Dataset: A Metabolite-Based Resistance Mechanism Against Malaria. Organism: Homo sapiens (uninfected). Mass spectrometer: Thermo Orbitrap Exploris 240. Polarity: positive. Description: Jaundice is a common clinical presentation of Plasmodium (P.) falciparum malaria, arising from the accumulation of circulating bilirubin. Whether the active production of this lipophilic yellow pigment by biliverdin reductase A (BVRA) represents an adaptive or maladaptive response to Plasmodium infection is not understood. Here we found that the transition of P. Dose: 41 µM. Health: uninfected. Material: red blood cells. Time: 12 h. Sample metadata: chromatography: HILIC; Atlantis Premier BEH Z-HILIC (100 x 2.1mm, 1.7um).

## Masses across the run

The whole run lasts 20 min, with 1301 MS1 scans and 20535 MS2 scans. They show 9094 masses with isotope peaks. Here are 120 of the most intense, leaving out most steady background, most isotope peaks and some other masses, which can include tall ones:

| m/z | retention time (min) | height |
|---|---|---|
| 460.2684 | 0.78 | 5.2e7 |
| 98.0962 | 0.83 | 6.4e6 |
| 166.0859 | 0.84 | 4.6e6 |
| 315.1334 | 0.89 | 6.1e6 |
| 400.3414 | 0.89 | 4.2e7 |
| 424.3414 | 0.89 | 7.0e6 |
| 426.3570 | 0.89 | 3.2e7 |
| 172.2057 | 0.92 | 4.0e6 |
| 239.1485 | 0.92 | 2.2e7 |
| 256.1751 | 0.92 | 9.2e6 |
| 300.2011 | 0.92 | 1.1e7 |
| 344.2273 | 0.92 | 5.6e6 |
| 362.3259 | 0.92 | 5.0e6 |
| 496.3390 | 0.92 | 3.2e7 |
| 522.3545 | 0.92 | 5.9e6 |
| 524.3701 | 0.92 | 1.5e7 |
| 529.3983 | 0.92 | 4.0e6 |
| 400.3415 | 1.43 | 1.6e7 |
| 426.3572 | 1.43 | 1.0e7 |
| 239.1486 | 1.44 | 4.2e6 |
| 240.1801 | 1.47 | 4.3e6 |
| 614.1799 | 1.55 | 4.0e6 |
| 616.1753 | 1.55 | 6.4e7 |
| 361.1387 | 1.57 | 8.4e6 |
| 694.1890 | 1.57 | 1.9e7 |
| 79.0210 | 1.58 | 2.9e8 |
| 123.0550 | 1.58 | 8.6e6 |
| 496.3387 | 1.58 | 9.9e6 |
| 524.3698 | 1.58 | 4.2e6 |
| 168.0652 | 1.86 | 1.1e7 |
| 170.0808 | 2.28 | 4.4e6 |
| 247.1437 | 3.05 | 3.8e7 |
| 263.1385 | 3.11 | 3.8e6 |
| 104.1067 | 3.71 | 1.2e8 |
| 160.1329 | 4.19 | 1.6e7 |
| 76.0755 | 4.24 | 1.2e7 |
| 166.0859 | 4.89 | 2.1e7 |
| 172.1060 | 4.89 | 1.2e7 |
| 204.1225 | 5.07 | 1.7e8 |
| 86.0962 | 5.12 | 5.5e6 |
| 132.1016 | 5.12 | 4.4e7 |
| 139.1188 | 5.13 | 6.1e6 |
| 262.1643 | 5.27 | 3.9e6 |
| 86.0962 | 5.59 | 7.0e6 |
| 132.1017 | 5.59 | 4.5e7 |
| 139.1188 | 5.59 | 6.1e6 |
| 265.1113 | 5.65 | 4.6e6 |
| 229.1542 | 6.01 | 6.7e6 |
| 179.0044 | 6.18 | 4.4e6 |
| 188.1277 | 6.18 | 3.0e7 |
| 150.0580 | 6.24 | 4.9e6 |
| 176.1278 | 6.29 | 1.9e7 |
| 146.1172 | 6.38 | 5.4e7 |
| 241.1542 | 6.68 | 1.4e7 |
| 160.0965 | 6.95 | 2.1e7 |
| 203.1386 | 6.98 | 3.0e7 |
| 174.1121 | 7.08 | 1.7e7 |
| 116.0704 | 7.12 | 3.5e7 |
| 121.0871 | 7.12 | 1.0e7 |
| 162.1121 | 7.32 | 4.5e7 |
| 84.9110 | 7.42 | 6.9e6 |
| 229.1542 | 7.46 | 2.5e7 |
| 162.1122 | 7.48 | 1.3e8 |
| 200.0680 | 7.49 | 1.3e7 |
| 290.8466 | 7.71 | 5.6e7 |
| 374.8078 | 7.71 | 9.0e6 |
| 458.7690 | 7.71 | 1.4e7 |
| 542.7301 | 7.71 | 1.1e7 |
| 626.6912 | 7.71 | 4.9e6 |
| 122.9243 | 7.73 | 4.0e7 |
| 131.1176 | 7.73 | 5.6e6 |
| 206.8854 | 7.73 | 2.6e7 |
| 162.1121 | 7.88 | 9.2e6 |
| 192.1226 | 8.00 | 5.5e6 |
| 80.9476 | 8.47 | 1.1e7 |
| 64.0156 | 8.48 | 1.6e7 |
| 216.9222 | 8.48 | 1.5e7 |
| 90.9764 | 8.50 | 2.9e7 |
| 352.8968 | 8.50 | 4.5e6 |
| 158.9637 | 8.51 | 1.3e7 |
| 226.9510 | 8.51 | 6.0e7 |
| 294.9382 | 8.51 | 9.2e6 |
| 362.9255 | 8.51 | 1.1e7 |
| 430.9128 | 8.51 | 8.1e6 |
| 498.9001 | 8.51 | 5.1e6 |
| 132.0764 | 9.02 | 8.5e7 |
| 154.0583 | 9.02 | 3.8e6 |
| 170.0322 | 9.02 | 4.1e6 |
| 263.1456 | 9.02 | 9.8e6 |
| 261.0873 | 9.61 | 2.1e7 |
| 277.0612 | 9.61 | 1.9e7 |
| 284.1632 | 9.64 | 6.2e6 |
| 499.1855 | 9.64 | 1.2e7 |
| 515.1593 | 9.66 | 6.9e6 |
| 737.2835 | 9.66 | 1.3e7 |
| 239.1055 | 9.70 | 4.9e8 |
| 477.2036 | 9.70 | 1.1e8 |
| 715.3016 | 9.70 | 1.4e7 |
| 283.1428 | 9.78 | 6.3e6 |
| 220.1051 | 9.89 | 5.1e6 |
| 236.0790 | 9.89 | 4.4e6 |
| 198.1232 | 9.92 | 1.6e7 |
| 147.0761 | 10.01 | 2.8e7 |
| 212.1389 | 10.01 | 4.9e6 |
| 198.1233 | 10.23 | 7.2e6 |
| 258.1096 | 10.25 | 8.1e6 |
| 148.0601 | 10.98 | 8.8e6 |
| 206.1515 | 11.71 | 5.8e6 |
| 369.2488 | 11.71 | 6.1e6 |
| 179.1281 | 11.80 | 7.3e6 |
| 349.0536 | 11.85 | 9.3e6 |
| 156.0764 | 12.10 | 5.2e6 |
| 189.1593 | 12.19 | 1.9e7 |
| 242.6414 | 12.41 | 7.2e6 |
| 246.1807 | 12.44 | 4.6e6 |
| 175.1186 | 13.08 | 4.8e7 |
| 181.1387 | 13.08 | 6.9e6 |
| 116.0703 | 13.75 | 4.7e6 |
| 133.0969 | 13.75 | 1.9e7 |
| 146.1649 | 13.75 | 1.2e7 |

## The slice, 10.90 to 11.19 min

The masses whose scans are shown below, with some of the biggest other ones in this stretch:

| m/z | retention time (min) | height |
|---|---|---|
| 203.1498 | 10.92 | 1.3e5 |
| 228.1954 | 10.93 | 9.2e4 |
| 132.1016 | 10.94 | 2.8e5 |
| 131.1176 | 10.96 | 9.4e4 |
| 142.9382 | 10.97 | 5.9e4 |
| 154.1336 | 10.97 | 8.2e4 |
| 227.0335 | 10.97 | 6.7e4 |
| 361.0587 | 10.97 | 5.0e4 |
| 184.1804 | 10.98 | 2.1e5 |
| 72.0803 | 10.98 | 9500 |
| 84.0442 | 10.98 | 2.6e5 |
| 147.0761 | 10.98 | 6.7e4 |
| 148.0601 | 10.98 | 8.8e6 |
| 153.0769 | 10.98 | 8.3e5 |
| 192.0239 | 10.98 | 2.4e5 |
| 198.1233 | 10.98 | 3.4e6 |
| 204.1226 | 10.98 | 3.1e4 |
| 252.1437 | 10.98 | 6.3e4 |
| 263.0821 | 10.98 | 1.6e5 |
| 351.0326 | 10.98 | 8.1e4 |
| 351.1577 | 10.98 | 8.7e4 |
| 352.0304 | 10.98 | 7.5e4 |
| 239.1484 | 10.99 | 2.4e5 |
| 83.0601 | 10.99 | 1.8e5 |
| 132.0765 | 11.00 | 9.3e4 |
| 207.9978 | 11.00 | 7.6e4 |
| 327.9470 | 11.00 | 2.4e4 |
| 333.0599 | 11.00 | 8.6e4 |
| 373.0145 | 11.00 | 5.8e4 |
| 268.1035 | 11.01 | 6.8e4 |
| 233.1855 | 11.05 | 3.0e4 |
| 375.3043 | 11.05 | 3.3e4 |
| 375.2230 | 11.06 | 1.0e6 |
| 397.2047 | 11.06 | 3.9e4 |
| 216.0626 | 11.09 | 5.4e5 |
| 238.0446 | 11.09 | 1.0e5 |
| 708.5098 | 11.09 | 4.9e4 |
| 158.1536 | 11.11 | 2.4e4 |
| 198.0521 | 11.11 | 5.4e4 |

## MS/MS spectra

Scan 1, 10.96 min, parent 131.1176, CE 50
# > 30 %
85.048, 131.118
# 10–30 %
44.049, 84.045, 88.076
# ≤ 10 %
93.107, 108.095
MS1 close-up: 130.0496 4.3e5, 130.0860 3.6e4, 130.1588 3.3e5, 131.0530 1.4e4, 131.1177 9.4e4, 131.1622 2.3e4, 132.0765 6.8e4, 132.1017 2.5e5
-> Ion formula probably C6H15N2O+.

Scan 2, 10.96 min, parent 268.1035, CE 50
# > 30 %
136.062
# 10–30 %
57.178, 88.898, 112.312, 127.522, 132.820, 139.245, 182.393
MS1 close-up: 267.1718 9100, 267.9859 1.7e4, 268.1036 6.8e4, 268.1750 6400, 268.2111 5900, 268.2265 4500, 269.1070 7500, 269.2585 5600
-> Ion formula C10H14N5O4+; adduct and structure open. This scan alone may not settle the call. Some main peaks are unassigned, so the spectrum may be mixed.

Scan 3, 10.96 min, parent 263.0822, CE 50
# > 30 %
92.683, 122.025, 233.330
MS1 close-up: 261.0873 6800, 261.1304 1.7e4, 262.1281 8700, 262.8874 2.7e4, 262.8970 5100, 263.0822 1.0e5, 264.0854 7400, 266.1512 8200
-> Ion formula C8H20KN2O3S+; adduct and structure open. Another ion of the same compound would help confirm this. Some main peaks are unassigned, so the spectrum may be mixed.

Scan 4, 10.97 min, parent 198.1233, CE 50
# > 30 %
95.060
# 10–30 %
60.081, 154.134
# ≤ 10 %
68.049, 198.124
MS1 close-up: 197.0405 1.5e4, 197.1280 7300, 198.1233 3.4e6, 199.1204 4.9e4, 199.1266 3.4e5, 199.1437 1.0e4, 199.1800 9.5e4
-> [M+H]+ of C9H15N3O2, probably Hercynine, C[N+](C)(C)C(Cc1cnc[nH]1)C(=O)[O-]. Estimated probability 0.71. Class: Carboxylic acids and derivatives.
Ranked candidates for C9H15N3O2 [M+H]+: 0.71 Hercynine, C[N+](C)(C)C(Cc1cnc[nH]1)C(=O)[O-] | 0.29 none of these
Annotated peaks: 60.081 = C3H10N+ protonated trimethylamine | 68.049 = C4H6N+ | 95.060 = C5H7N2+ | 154.134 = C8H16N3+ (CO2 lost) | 198.124 = C9H16N3O2+ precursor

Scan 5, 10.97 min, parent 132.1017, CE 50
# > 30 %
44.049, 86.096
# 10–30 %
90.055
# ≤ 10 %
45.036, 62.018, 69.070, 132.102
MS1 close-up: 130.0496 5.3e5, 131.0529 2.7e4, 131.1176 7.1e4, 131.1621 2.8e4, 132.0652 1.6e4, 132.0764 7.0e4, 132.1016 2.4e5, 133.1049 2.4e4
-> Likely Leucine, CC(C)CC(N)C(=O)O or a close isomer (C6H13NO2, [M+H]+). Estimated probability 0.80. Class: Carboxylic acids and derivatives.
Annotated peaks: 44.049 = C2H6N+ (C4H8O2 lost) | 69.070 = C5H9+ (CH5NO2 lost) | 86.096 = C5H12N+ (CH2O2 lost) | 90.055 = C3H8NO2+ (C3H6 lost) | 132.102 = C6H14NO2+ precursor

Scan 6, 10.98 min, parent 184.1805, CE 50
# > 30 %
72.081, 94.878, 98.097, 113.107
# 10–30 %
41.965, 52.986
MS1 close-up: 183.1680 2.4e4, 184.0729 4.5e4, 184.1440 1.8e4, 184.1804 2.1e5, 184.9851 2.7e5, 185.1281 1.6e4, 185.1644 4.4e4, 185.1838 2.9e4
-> C10H22N3+; most likely C10H21N3 as [M+H]+. No structure assigned. Estimated probability 0.87.
Ranked candidates for C10H21N3 [M+H]+: 0.17 N'-(3,4,5,6-tetrahydro-2H-azepin-7-yl)butane-1,4-diamine, NCCCCNC1=NCCCCC1 | 0.83 none of these
Annotated peaks: 72.081 = C4H10N+ | 98.097 = C6H12N+ (C4H10N2 lost) | 113.107 = C6H13N2+ (C4H9N lost)

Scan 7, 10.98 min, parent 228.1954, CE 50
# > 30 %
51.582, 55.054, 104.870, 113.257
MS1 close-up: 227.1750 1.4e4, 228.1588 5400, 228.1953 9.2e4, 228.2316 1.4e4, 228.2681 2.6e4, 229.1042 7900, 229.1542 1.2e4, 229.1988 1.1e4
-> Ion formula C13H26NO2+; adduct and structure open. This scan alone may not settle the call. Some main peaks are unassigned, so the spectrum may be mixed.

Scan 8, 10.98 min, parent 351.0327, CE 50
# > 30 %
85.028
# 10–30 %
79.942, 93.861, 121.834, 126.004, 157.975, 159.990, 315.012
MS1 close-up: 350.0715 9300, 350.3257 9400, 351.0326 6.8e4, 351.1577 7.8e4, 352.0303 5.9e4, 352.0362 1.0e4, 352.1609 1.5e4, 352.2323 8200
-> By mass alone: 85.028 C4H5O2+. Ranked ion formulas (unconfirmed): C9H12N4O9P+, score 0.30. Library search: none. The spectrum may be mixed.

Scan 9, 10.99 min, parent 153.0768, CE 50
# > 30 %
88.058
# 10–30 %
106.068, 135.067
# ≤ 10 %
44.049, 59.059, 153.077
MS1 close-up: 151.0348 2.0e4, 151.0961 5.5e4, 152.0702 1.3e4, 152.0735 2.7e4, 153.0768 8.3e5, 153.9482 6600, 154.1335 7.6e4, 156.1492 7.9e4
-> Losses from the precursor: H2O to 135.067. By mass alone: 135.067 C6H7N4+. No confident formula. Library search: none.

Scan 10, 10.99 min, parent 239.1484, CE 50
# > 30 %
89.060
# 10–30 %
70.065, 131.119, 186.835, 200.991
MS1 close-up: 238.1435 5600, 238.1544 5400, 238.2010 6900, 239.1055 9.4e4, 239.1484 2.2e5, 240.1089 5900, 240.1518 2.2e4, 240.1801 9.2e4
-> By mass alone: 89.060 C4H9O2+, 70.065 C4H8N+. Commonly read as 89.060 (polyethylene glycol unit), 70.065 (proline immonium), though other structures fit. No confident formula. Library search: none.

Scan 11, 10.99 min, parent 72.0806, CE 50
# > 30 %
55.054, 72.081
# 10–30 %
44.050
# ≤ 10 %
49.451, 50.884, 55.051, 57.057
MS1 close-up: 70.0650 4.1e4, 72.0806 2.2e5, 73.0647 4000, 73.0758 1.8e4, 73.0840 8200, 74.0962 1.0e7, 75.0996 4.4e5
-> C4H10N+; most likely C4H9N as [M+H]+. No structure assigned. Estimated probability 0.85.
Ranked candidates: 0.08 Pyrrolidine, C1CCNC1 as [M+H]+ | 0.03 butan-1-imine, CCCC=N as [M+H]+ | 0.03 2,3-dimethylaziridine, CC1NC1C as [M+H]+ | 0.03 1-aminobutan-2-ol, CCC(O)CN as [M+H-H2O]+ | 0.83 none of these
Annotated peaks: 44.050 = C2H6N+ (C2H4 lost) | 55.054 = C4H7+ (NH3 lost) | 72.081 = C4H10N+ precursor

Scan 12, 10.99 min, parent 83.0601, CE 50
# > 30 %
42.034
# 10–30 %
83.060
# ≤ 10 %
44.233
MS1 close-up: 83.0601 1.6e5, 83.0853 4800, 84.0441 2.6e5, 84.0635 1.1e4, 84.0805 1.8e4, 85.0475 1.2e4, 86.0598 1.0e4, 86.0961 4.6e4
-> Ion formula C4H7N2+; adduct and structure open. This scan alone may not settle the call. Estimated probability 0.98.
Annotated peaks: 42.034 = C2H4N+ (C2H3N lost) | 83.060 = C4H7N2+ precursor

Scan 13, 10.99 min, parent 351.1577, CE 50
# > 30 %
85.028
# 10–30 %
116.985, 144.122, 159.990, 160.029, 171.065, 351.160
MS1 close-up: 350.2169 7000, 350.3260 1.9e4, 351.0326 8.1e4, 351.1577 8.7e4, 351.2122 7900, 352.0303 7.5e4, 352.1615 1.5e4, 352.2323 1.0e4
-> By mass alone: 171.065 C8H11O4+, 85.028 C4H5O2+. No confident formula. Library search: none. The spectrum may be mixed.

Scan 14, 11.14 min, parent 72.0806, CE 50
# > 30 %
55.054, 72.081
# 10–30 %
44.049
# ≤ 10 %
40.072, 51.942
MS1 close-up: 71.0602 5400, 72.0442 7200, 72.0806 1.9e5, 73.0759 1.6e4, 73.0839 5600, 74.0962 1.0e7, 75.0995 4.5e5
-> C4H10N+; most likely C4H9N as [M+H]+. No structure assigned. Estimated probability 0.88.
Ranked candidates: 0.22 Pyrrolidine, C1CCNC1 as [M+H]+ | 0.03 1-aminobutan-2-ol, CCC(O)CN as [M+H-H2O]+ | 0.75 none of these
Annotated peaks: 44.049 = C2H6N+ (C2H4 lost) | 55.054 = C4H7+ (NH3 lost) | 72.081 = C4H10N+ precursor

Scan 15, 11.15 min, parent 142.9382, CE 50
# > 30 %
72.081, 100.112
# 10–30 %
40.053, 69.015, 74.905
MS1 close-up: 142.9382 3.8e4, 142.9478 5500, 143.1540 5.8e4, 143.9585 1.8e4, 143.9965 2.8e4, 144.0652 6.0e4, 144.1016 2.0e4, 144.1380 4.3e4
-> No confident formula. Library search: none. The spectrum may be mixed.

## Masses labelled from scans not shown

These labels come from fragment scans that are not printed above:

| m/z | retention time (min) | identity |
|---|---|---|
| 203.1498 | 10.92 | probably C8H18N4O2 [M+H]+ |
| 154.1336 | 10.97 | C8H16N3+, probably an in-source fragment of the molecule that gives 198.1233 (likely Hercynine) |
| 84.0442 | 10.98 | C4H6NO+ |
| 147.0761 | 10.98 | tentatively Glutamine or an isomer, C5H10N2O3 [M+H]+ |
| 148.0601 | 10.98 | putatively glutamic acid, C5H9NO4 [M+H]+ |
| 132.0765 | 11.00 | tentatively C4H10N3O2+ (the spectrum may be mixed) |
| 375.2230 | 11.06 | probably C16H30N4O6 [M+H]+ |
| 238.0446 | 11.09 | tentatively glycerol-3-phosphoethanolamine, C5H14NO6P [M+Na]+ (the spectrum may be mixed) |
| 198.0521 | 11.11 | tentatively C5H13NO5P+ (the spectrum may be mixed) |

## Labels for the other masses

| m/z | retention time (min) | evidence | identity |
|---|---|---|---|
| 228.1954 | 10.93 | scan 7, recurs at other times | probably C13H26NO2+ (the spectrum may be mixed) (perhaps background, or a peak's tail) |
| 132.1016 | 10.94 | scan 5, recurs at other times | likely Leucine or an isomer, C6H13NO2 [M+H]+ (perhaps background, or a peak's tail) |
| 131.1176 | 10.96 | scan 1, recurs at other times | tentatively C6H15N2O+ (perhaps background, or a peak's tail) |
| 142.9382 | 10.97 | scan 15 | unknown |
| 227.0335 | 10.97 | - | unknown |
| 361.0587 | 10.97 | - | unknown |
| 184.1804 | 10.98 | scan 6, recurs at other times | probably C10H21N3 [M+H]+ (perhaps background, or a peak's tail) |
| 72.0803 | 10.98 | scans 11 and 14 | probably C4H9N [M+H]+ |
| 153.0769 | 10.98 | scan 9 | unknown |
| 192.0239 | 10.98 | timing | probably [M+2Na-H]+ of the molecule that gives 148.0601 (putatively glutamic acid) |
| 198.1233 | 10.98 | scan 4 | likely Hercynine, C9H15N3O2 [M+H]+ |
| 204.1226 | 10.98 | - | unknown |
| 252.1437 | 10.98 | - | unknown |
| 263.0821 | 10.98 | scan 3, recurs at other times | probably C8H20KN2O3S+ (the spectrum may be mixed) (perhaps background, or a peak's tail) |
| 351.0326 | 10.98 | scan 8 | unknown |
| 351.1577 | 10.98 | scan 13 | unknown |
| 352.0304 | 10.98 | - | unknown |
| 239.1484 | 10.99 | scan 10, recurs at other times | unknown (perhaps background, or a peak's tail) |
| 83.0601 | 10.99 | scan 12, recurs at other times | probably C4H7N2+ (perhaps background, or a peak's tail) |
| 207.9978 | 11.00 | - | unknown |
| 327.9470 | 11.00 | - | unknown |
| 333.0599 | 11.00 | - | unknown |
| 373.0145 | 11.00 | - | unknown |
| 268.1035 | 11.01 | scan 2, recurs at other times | probably C10H14N5O4+ (the spectrum may be mixed) (perhaps background, or a peak's tail) |
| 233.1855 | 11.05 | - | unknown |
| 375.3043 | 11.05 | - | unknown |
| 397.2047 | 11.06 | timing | probably [M+Na]+ of the molecule that gives 375.2230 (C16H30N4O6) |
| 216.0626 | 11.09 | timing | probably [M+H]+ of the molecule that gives 238.0446 (tentatively glycerol-3-phosphoethanolamine) |
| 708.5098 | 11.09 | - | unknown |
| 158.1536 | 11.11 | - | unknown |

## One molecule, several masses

- At 10.98 min, 2 masses probably come from one molecule, likely Hercynine (C9H15N3O2): 198.1233 [M+H]+ and 154.1336 fragment.
- At 10.98 min, 2 masses probably come from one molecule, putatively glutamic acid (C5H9NO4): 148.0601 [M+H]+ and 192.0239 [M+2Na-H]+.
- At 11.06 min, 2 masses probably come from one molecule, C16H30N4O6: 375.2230 [M+H]+ and 397.2047 [M+Na]+.
- At 11.09 min, 2 masses probably come from one molecule, tentatively glycerol-3-phosphoethanolamine (C5H14NO6P): 238.0446 [M+Na]+ and 216.0626 [M+H]+.